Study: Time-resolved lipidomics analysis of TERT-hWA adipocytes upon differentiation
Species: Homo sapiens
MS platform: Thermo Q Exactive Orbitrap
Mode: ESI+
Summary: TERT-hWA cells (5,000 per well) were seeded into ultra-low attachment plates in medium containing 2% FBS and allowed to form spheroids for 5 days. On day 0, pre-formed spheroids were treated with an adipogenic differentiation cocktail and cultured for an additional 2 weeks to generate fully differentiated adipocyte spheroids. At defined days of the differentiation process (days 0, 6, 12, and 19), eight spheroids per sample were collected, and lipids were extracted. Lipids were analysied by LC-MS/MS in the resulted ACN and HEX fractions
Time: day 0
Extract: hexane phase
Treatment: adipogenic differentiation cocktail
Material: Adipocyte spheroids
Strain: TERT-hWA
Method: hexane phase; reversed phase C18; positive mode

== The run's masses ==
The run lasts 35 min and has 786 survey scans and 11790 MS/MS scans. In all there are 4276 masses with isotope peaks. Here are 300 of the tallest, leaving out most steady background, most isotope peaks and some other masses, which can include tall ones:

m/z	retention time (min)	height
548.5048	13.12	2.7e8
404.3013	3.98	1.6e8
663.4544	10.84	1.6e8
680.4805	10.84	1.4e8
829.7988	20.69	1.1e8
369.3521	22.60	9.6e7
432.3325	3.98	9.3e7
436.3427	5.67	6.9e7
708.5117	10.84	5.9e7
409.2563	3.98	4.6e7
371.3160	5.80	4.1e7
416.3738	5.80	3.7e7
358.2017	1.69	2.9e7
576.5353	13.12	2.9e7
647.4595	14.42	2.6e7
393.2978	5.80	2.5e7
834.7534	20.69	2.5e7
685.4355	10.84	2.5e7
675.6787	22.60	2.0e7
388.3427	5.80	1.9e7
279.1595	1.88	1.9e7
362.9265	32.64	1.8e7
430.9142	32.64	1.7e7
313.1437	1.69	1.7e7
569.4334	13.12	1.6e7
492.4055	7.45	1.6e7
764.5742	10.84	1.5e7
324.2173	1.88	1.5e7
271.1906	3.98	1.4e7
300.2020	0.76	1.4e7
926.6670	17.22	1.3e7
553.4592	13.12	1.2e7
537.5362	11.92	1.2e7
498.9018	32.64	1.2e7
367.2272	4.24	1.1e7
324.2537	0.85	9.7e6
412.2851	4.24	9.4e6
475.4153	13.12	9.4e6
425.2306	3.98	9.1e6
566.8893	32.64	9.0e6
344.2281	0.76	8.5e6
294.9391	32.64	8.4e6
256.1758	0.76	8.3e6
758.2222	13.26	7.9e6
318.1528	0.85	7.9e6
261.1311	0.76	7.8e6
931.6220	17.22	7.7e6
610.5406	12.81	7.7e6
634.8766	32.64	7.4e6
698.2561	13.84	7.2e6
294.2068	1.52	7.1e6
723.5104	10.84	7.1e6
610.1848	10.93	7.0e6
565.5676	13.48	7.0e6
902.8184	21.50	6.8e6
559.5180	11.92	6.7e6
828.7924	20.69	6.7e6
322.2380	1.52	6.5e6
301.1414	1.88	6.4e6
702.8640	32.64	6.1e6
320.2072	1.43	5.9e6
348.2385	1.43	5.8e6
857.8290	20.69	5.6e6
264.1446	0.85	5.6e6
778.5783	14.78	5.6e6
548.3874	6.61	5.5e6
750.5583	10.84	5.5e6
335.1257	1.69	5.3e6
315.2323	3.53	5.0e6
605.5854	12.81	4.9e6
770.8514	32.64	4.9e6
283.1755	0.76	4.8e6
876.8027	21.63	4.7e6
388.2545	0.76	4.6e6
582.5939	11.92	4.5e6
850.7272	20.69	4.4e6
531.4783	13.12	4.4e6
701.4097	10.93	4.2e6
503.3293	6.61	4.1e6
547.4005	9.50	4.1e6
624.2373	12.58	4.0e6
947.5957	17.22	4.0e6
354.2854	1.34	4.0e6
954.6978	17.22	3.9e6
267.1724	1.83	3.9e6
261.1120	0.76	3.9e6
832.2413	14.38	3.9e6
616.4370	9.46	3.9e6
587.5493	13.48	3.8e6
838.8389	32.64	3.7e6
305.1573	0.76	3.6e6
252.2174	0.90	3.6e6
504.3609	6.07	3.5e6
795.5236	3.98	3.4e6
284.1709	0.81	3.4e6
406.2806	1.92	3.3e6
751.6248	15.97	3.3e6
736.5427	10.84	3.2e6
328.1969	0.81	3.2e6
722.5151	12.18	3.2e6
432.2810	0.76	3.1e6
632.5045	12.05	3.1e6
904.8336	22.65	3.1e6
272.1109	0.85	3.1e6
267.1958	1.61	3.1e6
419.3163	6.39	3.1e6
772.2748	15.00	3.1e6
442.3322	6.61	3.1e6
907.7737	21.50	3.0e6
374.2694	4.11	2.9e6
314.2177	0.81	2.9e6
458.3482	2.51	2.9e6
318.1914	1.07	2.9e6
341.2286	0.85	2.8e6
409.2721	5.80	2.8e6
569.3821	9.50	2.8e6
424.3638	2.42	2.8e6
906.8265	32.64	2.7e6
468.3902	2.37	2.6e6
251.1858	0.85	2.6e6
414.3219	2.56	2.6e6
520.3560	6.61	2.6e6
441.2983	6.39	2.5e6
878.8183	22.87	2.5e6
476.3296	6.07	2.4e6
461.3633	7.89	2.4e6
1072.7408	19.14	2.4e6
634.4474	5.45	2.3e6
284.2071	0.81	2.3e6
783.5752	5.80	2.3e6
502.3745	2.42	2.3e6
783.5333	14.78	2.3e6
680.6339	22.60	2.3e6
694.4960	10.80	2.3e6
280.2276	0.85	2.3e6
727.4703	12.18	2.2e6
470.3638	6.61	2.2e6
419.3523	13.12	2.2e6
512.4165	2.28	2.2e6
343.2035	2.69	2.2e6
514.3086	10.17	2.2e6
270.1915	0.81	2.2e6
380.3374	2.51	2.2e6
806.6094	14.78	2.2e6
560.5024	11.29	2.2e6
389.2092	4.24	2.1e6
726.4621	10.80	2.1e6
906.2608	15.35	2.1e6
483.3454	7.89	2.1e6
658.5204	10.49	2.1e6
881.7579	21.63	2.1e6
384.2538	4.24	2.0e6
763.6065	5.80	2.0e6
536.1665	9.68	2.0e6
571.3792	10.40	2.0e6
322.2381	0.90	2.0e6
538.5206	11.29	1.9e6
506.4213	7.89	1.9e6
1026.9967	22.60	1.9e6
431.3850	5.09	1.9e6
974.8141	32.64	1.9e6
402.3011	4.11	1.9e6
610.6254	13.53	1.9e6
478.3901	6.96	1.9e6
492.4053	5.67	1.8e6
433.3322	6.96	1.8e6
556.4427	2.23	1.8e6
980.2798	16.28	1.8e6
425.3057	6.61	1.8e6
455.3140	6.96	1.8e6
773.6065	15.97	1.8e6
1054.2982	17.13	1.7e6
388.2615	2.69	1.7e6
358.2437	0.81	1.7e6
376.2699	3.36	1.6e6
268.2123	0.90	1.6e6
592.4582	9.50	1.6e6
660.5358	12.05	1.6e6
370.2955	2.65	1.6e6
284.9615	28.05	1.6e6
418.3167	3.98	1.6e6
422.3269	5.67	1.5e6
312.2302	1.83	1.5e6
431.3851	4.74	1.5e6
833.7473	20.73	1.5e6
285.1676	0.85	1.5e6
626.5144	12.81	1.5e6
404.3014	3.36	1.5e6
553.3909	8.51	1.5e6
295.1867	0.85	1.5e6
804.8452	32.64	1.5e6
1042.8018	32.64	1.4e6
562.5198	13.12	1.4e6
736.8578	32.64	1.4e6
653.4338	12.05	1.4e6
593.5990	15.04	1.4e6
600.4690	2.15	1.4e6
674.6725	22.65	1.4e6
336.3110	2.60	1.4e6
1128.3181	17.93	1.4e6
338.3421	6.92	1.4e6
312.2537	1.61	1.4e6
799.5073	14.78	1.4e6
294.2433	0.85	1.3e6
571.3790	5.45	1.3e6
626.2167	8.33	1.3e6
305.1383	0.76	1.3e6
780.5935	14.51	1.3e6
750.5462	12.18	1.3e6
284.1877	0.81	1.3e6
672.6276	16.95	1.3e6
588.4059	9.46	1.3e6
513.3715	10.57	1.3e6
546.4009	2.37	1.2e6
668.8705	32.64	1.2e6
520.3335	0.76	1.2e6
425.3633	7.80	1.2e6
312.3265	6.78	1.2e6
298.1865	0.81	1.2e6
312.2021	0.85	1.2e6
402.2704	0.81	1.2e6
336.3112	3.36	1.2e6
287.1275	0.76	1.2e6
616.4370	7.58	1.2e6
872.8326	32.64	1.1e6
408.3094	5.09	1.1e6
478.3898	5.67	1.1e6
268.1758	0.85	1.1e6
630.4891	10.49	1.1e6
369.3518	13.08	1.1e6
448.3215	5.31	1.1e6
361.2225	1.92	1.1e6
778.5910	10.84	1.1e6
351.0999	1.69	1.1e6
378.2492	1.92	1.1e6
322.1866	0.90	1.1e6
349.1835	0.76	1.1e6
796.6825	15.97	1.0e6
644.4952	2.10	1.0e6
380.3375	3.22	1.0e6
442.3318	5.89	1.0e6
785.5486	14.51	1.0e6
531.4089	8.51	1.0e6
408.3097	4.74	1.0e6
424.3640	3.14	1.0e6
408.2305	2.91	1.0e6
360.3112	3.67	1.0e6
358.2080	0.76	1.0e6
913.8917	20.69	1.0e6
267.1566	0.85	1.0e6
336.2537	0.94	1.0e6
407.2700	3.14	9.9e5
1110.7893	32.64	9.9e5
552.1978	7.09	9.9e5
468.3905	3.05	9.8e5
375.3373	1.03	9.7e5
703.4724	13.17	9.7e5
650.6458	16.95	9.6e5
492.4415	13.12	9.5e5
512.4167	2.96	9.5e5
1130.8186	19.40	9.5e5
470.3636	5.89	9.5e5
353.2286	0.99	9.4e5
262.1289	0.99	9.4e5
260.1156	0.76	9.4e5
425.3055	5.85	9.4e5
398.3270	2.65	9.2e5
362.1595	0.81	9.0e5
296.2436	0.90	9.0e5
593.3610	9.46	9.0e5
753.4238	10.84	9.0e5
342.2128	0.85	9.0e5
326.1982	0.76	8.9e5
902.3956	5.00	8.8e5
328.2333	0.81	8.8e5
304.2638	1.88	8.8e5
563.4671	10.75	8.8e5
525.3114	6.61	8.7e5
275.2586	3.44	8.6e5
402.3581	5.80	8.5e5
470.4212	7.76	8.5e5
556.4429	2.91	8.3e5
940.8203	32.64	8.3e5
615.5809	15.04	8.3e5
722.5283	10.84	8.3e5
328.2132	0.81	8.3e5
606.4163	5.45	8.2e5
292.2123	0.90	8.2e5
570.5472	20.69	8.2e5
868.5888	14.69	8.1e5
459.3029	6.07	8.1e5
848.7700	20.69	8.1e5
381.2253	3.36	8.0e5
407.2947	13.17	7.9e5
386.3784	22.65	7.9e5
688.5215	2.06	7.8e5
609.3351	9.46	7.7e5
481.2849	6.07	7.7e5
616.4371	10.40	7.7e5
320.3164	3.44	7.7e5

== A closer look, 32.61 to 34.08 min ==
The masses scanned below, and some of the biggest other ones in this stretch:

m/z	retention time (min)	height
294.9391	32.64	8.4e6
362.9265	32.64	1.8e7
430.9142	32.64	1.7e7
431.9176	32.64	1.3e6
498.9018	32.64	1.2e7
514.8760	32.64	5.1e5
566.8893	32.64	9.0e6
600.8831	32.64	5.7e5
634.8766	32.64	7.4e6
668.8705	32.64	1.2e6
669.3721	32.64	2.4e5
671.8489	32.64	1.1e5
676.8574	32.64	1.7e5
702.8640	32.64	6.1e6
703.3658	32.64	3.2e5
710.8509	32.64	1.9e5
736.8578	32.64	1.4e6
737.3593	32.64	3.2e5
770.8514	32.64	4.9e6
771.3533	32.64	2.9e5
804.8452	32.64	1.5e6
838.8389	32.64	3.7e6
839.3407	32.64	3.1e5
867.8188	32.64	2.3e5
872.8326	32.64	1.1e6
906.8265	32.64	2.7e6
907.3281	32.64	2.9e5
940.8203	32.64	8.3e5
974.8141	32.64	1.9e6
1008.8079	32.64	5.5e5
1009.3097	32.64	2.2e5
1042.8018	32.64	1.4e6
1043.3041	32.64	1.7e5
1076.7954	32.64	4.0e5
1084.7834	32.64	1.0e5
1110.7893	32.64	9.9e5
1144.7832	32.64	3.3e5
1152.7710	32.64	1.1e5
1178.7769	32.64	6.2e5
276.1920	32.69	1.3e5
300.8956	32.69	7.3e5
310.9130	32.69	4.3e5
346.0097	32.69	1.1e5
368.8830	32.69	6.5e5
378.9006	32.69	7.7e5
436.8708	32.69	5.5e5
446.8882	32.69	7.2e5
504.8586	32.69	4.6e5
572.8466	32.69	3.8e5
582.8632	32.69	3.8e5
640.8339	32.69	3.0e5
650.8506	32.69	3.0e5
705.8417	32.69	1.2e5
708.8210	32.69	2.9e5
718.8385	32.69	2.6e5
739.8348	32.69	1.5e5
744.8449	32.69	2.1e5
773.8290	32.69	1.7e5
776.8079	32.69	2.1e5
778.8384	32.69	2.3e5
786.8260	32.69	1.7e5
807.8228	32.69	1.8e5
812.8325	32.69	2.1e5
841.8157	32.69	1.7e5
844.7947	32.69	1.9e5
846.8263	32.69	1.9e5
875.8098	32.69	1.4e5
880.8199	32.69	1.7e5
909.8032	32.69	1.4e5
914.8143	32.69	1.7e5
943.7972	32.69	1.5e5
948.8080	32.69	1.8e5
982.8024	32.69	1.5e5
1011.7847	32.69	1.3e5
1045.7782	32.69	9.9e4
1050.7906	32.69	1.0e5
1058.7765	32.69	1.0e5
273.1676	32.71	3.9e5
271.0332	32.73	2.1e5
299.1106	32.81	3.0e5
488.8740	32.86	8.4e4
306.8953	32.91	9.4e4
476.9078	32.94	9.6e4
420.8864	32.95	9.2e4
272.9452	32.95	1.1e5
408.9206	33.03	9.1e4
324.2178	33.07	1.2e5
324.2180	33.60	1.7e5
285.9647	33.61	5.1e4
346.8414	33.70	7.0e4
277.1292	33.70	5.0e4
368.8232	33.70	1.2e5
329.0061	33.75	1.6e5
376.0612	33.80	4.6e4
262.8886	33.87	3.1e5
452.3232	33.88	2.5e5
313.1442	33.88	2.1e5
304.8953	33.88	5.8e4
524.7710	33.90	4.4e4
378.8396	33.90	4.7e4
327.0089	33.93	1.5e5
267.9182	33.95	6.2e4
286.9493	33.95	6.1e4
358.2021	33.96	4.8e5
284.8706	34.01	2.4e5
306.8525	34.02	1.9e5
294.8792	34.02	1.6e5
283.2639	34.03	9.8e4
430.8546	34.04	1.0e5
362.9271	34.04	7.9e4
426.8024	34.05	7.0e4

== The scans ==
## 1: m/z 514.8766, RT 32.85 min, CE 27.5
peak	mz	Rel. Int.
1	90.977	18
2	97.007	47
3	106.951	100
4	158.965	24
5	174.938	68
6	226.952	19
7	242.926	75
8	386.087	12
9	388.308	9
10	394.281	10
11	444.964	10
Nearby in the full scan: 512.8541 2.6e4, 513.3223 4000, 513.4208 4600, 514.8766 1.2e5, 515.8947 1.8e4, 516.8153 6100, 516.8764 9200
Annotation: Likely inorganic or metal-containing ion. Estimated probability 0.80.

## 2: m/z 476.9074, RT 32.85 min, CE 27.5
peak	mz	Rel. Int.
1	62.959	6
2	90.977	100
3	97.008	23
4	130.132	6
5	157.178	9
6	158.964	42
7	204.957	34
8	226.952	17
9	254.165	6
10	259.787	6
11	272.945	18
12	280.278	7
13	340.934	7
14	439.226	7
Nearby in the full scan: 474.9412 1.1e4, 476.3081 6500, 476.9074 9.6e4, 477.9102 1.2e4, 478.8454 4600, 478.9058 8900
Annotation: Likely inorganic or metal-containing ion. Estimated probability 0.80.

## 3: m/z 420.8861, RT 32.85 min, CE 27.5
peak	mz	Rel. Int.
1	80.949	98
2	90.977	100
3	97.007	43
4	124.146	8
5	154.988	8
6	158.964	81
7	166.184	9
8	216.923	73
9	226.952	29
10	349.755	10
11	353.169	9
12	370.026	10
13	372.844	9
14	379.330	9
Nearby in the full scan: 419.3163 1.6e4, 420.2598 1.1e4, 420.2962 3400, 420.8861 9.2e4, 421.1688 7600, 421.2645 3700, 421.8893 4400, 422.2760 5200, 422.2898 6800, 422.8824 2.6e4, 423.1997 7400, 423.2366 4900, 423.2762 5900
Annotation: Likely inorganic or metal-containing ion. Estimated probability 0.80.

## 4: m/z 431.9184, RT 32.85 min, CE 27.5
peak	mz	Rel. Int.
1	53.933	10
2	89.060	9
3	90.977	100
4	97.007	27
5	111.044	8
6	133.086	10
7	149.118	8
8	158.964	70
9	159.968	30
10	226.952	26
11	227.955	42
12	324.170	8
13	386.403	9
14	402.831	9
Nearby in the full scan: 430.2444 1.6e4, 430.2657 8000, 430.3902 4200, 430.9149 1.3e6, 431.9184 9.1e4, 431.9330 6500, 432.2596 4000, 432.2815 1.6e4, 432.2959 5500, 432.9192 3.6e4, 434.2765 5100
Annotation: Likely inorganic or metal-containing ion. Estimated probability 0.80.

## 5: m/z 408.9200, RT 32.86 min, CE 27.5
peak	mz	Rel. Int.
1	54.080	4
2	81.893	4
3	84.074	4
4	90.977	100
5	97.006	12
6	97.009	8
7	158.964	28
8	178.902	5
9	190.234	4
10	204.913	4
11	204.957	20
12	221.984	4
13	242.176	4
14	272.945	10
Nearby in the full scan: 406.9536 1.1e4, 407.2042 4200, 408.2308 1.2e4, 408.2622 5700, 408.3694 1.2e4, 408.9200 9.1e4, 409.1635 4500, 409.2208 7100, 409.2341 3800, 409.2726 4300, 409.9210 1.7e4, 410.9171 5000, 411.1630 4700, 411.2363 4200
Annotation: Likely inorganic or metal-containing ion. Estimated probability 0.80.

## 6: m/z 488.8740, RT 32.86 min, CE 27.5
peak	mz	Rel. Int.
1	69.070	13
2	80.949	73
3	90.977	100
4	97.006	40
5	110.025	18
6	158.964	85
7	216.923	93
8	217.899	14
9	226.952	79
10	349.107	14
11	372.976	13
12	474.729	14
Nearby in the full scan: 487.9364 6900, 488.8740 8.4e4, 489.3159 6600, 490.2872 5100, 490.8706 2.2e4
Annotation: Likely inorganic or metal-containing ion. Estimated probability 0.80.

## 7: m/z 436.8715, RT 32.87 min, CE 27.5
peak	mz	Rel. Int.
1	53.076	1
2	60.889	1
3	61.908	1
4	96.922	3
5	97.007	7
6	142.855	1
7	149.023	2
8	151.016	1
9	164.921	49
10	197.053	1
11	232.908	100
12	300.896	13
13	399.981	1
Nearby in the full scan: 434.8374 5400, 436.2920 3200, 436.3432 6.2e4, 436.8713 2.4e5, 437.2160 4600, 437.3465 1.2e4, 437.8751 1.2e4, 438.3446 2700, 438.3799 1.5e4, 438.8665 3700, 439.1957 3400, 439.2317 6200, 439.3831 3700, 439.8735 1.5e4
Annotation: Likely inorganic or metal-containing ion. Estimated probability 0.80.

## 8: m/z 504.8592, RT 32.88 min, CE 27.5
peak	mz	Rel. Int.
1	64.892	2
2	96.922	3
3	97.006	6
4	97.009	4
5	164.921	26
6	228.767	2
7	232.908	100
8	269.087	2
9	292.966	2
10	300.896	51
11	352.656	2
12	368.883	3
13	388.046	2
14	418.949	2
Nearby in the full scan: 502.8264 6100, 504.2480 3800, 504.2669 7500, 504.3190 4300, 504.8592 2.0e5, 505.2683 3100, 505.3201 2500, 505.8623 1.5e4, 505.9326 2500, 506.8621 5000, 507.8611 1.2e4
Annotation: Likely inorganic or metal-containing ion. Estimated probability 0.80.

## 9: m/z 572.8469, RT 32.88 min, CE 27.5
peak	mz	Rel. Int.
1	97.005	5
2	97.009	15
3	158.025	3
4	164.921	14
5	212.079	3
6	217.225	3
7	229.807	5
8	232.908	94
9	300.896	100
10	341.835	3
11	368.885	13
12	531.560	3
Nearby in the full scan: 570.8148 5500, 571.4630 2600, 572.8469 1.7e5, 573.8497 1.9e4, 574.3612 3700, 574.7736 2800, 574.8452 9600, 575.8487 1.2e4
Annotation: Likely inorganic or metal-containing ion. Estimated probability 0.80.

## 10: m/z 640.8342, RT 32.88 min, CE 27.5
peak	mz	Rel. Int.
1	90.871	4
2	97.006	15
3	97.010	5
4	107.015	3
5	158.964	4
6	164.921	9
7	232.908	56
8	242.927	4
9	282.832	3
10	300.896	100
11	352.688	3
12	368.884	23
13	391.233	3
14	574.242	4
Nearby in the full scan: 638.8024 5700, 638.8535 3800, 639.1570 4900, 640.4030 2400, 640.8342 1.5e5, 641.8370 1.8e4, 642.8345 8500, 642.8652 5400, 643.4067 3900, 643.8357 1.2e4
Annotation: Likely inorganic or metal-containing ion. Estimated probability 0.80.

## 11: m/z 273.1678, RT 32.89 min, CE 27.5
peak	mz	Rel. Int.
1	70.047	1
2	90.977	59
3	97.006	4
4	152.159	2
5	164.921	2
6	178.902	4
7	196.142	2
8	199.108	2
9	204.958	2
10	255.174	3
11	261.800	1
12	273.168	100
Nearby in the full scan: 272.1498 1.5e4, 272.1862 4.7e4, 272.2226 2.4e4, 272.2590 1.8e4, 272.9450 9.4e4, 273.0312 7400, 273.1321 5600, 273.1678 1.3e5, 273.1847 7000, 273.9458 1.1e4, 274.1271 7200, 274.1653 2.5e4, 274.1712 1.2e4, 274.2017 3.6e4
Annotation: Likely inorganic or metal-containing ion. A better scan would help confirm this. Estimated probability 0.78. The spectrum may be mixed.

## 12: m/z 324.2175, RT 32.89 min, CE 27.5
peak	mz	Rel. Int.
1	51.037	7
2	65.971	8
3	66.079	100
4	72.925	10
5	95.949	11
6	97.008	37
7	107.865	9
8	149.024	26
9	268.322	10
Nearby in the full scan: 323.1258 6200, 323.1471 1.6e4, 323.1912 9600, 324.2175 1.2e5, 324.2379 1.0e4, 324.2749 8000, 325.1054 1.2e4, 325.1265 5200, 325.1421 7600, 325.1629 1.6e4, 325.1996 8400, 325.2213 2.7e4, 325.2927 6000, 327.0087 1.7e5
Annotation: Ion formula C18H30NO4+; adduct and structure open. A better scan would help confirm this. Much of the strong signal is not assigned to this ion.

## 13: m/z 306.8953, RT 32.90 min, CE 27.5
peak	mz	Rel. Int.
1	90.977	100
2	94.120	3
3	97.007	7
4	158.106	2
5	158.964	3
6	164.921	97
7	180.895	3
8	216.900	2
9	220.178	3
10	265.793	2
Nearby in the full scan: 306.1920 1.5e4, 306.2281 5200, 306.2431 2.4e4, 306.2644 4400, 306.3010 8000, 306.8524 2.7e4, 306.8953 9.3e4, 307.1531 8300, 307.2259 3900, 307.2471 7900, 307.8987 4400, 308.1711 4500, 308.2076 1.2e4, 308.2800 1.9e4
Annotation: Likely inorganic or metal-containing ion. Estimated probability 0.80.

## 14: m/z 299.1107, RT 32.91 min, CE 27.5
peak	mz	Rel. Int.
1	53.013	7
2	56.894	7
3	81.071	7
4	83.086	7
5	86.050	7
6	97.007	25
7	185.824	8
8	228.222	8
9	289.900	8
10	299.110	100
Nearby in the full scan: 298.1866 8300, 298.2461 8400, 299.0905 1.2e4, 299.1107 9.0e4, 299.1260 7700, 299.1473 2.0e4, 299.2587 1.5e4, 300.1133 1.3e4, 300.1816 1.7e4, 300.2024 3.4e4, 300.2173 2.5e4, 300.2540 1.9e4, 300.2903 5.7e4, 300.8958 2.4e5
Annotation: Tentative composition C12H20NaO7+. A better scan would help confirm this.

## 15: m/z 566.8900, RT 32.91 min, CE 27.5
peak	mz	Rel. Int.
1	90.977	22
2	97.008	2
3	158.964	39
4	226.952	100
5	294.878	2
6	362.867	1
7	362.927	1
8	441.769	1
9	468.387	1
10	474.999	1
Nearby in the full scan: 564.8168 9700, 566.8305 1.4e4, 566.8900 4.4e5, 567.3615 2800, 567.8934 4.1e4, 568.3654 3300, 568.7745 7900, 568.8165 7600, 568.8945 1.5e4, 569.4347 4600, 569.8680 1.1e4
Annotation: Likely salt cluster ion. Estimated probability 0.80.

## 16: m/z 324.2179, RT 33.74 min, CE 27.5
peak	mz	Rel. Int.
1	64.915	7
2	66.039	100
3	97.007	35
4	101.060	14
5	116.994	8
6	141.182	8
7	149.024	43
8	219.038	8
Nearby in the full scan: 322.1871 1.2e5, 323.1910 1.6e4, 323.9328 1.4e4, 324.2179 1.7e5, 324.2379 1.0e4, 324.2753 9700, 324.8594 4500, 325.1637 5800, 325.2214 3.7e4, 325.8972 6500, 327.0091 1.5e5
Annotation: Tentative composition C18H30NO4+. A better scan would help confirm this. Much of the strong signal is not assigned to this ion.

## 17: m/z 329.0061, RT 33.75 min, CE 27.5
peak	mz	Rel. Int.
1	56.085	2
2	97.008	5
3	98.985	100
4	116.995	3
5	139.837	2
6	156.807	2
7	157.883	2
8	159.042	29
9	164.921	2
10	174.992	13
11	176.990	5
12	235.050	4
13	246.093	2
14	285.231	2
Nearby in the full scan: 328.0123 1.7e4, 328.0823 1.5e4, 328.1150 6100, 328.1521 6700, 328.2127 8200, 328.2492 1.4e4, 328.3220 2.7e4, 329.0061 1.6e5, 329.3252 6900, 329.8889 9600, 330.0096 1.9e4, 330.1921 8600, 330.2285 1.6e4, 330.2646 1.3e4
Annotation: Tentative composition C9H19Cl3O4P+. The selected precursor is its M+2 isotope peak.

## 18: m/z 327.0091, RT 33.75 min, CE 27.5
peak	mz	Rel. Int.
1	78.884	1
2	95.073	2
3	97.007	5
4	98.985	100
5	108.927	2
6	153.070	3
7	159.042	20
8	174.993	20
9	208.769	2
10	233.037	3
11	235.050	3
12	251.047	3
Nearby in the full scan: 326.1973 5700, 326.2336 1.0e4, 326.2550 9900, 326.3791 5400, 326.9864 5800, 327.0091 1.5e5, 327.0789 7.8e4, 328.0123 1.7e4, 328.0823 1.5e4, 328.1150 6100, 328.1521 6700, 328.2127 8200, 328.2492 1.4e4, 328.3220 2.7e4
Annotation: Tentative composition C9H19Cl3O4P+.

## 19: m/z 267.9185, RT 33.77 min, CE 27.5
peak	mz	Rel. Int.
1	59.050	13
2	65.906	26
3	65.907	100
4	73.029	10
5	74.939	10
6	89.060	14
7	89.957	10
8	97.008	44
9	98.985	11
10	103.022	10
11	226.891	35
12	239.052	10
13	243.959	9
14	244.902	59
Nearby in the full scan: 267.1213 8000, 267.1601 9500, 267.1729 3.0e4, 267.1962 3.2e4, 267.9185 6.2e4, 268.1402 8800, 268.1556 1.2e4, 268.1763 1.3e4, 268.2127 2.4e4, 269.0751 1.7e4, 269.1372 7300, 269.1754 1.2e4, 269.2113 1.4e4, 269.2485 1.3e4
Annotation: Likely inorganic or metal-containing ion. Estimated probability 0.65. The spectrum may be mixed.

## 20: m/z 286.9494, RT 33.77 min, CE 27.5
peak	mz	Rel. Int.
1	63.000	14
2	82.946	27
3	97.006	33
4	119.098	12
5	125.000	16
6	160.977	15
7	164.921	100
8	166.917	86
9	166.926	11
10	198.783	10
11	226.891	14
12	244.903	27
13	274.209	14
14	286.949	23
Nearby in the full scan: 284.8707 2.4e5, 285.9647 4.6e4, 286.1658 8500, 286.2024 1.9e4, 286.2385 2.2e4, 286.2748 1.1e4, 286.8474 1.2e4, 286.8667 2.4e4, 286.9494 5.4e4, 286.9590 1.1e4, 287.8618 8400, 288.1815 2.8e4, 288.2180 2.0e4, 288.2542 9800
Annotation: Likely inorganic or metal-containing ion. Estimated probability 0.80. The spectrum may be mixed.

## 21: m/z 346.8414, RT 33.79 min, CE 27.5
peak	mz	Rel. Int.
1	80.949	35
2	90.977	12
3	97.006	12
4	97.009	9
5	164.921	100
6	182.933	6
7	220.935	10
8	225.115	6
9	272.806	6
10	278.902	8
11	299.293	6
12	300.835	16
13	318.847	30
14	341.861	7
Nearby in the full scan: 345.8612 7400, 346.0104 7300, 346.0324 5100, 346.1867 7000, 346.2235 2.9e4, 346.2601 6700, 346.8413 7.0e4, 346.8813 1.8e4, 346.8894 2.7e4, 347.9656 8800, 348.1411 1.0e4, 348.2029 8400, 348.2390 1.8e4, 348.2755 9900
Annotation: Likely inorganic or metal-containing ion. Estimated probability 0.80.

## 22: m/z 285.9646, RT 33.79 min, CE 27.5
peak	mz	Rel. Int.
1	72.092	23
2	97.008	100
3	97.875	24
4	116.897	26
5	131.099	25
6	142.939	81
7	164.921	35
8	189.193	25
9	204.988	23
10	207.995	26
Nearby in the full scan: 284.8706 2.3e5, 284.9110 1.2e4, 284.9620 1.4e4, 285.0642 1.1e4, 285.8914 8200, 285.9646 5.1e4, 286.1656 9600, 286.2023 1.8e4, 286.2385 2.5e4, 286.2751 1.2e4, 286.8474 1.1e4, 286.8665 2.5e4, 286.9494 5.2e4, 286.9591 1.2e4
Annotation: Likely inorganic or metal-containing ion. A better scan would help confirm this. Estimated probability 0.78. The spectrum may be mixed.

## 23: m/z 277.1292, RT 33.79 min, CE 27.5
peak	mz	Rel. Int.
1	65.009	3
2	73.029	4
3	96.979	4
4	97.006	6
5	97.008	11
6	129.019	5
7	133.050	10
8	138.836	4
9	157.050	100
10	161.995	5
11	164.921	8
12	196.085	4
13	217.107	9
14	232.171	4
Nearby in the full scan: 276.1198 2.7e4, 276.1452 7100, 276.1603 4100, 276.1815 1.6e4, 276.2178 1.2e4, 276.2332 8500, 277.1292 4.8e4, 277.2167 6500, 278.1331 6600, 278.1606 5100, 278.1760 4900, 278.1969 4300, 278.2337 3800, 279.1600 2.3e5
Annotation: [M+H]+ of C12H20O7, probably Triethyl citrate, CCOC(=O)CC(O)(CC(=O)OCC)C(=O)OCC. Estimated probability 0.83. Likely class: Carboxylic acids and derivatives.
Ranked candidates for C12H20O7 [M+H]+: 83% Triethyl citrate, CCOC(=O)CC(O)(CC(=O)OCC)C(=O)OCC | 17% none of these

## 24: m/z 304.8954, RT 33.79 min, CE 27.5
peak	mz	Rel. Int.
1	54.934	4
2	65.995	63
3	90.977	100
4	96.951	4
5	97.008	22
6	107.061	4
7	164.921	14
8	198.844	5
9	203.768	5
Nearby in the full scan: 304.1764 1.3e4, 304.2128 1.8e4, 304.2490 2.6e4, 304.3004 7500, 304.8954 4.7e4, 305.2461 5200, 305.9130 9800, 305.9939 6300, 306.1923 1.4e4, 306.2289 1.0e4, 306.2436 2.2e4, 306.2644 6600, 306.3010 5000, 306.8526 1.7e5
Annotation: Likely inorganic or metal-containing ion. A better scan would help confirm this. Estimated probability 0.78.

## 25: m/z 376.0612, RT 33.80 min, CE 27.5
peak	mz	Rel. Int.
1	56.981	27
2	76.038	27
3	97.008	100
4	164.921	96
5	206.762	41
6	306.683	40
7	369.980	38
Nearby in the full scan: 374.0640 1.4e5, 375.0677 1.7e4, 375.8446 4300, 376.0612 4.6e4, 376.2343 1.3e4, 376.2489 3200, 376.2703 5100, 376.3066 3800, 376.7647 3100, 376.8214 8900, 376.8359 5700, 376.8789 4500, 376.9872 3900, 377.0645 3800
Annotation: Likely inorganic or metal-containing ion. Estimated probability 0.65.

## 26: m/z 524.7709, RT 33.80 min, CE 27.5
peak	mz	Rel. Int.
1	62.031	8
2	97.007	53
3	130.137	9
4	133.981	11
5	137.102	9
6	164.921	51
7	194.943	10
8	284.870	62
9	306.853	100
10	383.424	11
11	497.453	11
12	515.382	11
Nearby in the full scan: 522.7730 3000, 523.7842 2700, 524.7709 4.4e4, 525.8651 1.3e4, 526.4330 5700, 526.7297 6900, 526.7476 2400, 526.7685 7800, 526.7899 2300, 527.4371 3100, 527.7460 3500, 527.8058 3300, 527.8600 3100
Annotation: Likely inorganic or metal-containing ion. Estimated probability 0.80.

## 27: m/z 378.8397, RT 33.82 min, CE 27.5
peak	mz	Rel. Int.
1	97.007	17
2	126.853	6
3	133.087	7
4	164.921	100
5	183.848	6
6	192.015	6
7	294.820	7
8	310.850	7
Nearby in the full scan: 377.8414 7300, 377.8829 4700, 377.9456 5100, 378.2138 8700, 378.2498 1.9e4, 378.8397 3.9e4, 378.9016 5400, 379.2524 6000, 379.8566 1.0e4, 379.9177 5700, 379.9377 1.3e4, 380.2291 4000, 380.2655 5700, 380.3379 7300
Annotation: Likely inorganic or metal-containing ion. Estimated probability 0.80.

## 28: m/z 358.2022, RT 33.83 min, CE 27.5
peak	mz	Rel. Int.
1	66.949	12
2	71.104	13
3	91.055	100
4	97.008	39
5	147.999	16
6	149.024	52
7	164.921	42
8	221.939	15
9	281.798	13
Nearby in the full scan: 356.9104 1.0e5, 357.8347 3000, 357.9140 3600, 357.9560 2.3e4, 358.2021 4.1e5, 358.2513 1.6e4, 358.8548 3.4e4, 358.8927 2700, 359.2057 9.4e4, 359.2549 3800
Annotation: Fragment formulas: 149.024 C8H5O3+, 91.055 C7H7+. Tentative composition C21H28NO4+. Estimated probability 0.82.

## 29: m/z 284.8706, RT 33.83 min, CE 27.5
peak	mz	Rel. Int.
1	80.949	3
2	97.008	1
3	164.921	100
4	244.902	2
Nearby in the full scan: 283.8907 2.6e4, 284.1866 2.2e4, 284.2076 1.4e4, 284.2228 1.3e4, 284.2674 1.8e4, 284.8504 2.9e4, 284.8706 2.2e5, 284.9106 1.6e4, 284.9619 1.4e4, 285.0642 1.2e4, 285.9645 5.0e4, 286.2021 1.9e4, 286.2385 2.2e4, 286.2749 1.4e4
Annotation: Likely inorganic or metal-containing ion. Estimated probability 0.80.

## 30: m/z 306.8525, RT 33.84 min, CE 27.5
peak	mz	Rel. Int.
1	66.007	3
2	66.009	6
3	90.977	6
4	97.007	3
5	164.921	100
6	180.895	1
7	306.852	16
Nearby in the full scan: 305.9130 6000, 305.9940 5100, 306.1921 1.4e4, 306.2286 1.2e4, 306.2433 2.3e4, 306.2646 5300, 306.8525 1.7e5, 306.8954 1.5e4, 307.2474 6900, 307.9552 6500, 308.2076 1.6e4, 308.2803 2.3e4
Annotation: Likely inorganic or metal-containing ion. Estimated probability 0.80.

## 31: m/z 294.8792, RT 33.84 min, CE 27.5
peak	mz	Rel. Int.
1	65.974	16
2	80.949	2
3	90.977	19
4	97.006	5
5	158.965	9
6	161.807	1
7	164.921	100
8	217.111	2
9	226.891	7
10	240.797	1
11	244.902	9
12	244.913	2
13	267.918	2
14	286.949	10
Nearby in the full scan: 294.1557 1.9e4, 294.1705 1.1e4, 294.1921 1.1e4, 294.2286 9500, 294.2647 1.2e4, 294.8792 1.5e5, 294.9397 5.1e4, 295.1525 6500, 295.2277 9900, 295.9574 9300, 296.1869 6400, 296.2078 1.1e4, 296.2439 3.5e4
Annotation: Likely inorganic or metal-containing ion. Estimated probability 0.80.

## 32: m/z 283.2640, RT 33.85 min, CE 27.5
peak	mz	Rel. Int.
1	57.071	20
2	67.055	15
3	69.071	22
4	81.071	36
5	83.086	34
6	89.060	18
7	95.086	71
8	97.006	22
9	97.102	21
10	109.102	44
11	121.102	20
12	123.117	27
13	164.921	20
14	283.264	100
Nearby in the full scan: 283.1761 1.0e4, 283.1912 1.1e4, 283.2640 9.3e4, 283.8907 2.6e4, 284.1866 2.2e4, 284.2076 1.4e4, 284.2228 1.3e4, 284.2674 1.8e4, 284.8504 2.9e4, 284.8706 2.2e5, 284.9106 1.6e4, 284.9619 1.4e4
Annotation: Peaks explained: 109.102 C8H13+, 95.086 C7H11+, 83.086 C6H11+, 81.071 C6H9+. Ion C18H35O2+, likely [M+H]+ of C18H34O2; structure open. Estimated probability 0.76.

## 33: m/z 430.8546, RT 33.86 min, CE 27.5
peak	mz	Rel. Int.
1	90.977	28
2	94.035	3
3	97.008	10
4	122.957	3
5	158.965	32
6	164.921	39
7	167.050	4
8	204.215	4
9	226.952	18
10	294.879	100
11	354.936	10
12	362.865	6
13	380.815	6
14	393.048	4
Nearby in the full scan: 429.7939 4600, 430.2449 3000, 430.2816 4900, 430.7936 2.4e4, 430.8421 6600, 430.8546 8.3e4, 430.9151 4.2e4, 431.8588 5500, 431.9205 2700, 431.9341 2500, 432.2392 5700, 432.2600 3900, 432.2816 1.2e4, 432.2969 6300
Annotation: Likely inorganic or metal-containing ion. Estimated probability 0.80.

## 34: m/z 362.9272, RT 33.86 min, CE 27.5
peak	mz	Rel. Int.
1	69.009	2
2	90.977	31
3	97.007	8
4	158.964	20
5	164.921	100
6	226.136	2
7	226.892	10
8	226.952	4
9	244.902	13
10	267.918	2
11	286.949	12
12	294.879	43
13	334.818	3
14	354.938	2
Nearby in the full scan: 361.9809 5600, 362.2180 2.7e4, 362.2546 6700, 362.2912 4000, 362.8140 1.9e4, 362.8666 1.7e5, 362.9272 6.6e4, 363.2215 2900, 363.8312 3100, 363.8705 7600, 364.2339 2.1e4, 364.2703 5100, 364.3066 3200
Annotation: Likely salt cluster ion. Estimated probability 0.80. The spectrum may be mixed.

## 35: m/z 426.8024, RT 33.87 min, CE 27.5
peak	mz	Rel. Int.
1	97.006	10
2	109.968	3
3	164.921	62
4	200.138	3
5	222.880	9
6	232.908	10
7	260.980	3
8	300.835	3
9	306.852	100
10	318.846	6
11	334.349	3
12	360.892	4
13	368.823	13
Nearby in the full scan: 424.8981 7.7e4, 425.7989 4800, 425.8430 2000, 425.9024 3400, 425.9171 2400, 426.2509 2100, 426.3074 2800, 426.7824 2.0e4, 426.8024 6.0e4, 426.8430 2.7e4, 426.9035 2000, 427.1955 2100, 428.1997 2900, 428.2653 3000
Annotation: Likely inorganic or metal-containing ion. Estimated probability 0.80.

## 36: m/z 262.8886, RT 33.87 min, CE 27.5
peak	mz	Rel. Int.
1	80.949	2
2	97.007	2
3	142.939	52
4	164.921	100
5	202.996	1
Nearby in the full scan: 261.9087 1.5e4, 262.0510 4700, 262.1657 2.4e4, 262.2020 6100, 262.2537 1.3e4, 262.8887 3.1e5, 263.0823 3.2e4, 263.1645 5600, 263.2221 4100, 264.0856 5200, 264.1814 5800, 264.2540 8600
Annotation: Likely inorganic or metal-containing ion. Estimated probability 0.80.

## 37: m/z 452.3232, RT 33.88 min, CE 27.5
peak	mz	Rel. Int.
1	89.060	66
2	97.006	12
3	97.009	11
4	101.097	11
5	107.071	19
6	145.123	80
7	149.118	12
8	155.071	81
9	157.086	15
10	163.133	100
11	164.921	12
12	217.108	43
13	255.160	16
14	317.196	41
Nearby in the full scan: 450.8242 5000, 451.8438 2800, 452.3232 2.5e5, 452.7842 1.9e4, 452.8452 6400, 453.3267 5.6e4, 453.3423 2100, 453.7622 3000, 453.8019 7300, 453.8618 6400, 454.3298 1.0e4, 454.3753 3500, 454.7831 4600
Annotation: [M+NH4]+ of C22H42O8; best candidate, uncertain: Bis[2-(2-butoxyethoxy)ethyl] hexandioate, CCCCOCCOCCOC(=O)CCCCC(=O)OCCOCCOCCCC. Estimated probability 0.69.
Ranked candidates for C22H42O8 [M+NH4]+: 69% Bis[2-(2-butoxyethoxy)ethyl] hexandioate, CCCCOCCOCCOC(=O)CCCCC(=O)OCCOCCOCCCC | 31% none of these

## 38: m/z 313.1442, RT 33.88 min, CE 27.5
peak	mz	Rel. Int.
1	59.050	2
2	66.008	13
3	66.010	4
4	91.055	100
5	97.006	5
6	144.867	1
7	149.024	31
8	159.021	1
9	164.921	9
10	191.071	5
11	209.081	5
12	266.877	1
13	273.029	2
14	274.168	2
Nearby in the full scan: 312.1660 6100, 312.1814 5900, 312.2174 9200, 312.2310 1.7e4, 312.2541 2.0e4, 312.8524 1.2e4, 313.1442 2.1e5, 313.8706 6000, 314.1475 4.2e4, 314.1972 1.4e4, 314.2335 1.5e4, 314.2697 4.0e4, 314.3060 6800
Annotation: Likely Benzyl butyl phthalate, CCCCOC(=O)c1ccccc1C(=O)OCc1ccccc1 or a close isomer (C19H20O4, [M+H]+). Estimated probability 0.80. Likely class: Benzene and substituted derivatives.

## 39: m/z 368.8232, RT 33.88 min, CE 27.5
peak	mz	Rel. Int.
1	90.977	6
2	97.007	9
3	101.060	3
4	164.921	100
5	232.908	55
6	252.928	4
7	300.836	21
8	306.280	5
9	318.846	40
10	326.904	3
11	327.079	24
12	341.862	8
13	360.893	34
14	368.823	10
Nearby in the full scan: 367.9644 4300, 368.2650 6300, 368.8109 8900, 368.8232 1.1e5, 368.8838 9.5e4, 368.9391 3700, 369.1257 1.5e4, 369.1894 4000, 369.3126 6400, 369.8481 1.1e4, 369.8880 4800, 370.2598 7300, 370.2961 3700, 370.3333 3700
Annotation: Likely inorganic or metal-containing ion. Estimated probability 0.80. The spectrum may be mixed.

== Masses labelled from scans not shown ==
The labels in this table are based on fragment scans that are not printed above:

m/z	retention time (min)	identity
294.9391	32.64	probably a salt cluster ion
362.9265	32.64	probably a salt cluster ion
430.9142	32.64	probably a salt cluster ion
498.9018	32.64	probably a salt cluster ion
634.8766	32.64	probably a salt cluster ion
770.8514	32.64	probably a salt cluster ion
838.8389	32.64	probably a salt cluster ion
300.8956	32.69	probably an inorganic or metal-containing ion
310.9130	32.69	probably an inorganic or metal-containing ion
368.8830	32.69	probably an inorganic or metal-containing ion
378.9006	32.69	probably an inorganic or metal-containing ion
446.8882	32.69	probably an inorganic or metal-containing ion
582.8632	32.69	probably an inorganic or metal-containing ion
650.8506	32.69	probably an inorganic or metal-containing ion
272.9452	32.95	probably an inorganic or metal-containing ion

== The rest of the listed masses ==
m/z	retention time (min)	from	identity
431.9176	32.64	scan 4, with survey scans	probably an isotope peak of 430.9142
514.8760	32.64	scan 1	probably an inorganic or metal-containing ion
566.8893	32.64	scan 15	probably a salt cluster ion
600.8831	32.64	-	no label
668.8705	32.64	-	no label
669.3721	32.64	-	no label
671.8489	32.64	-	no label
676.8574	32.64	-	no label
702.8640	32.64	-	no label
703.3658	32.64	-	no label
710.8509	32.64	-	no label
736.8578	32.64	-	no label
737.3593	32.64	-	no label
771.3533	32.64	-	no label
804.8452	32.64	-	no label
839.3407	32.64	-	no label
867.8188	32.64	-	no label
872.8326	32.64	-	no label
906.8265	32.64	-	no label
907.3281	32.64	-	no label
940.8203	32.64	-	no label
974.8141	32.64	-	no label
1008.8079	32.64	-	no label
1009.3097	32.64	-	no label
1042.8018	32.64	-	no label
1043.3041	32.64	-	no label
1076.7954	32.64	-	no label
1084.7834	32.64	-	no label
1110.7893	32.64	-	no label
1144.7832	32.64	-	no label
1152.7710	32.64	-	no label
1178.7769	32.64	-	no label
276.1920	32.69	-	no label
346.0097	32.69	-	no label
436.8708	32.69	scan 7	probably an inorganic or metal-containing ion
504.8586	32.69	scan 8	probably an inorganic or metal-containing ion
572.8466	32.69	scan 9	probably an inorganic or metal-containing ion
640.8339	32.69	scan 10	probably an inorganic or metal-containing ion
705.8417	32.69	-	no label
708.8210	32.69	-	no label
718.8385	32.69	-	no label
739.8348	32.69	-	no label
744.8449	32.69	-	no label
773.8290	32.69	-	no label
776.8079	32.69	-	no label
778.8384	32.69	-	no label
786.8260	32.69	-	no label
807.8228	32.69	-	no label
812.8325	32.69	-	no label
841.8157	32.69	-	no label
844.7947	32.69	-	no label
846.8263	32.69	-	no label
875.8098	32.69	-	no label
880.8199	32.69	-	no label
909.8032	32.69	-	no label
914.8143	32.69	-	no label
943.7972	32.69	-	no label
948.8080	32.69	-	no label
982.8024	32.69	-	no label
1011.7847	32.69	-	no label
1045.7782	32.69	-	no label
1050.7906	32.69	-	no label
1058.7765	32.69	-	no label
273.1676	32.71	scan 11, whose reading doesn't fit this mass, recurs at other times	no label (perhaps background, or a peak's tail)
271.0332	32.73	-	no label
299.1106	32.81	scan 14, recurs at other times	tentatively C12H20NaO7+ (perhaps background, or a peak's tail)
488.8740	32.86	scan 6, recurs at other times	probably an inorganic or metal-containing ion (perhaps background, or a peak's tail)
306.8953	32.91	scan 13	probably an inorganic or metal-containing ion
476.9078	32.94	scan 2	probably an inorganic or metal-containing ion
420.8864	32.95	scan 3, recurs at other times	probably an inorganic or metal-containing ion (perhaps background, or a peak's tail)
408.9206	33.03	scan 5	probably an inorganic or metal-containing ion
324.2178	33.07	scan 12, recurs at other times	probably C18H30NO4+ (the spectrum may be mixed) (perhaps background, or a peak's tail)
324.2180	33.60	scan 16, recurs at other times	tentatively C18H30NO4+ (the spectrum may be mixed) (perhaps background, or a peak's tail)
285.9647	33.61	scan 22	probably an inorganic or metal-containing ion
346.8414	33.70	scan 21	probably an inorganic or metal-containing ion
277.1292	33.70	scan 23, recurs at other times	likely Triethyl citrate, C12H20O7 [M+H]+, usually a lab contaminant (perhaps background, or a peak's tail)
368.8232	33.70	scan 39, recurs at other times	probably an inorganic or metal-containing ion (perhaps background, or a peak's tail)
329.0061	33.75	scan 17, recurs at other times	perhaps an isotope peak of C9H19Cl3O4P+ (perhaps background, or a peak's tail)
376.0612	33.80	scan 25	probably an inorganic or metal-containing ion
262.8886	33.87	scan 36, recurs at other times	probably an inorganic or metal-containing ion (perhaps background, or a peak's tail)
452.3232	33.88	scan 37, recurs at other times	tentatively Bis[2-(2-butoxyethoxy)ethyl] hexandioate, C22H42O8 [M+NH4]+, usually a lab contaminant (perhaps background, or a peak's tail)
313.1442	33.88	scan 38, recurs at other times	likely Benzyl butyl phthalate or an isomer, C19H20O4 [M+H]+, usually a lab contaminant (perhaps background, or a peak's tail)
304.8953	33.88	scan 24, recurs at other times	probably an inorganic or metal-containing ion (perhaps background, or a peak's tail)
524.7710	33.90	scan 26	probably an inorganic or metal-containing ion
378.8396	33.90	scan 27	probably an inorganic or metal-containing ion
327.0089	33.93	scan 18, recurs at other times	tentatively C9H19Cl3O4P+ (perhaps background, or a peak's tail)
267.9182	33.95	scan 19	probably an inorganic or metal-containing ion
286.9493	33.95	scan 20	probably an inorganic or metal-containing ion
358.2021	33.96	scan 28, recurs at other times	tentatively C21H28NO4+ (perhaps background, or a peak's tail)
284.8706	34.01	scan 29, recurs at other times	probably an inorganic or metal-containing ion (perhaps background, or a peak's tail)
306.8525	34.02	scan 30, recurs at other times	probably an inorganic or metal-containing ion (perhaps background, or a peak's tail)
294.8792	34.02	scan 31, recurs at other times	probably an inorganic or metal-containing ion (perhaps background, or a peak's tail)
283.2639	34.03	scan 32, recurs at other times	probably C18H34O2 [M+H]+ (perhaps background, or a peak's tail)
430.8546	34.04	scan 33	probably an inorganic or metal-containing ion
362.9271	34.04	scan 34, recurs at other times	probably a salt cluster ion (perhaps background, or a peak's tail)
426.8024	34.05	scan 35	probably an inorganic or metal-containing ion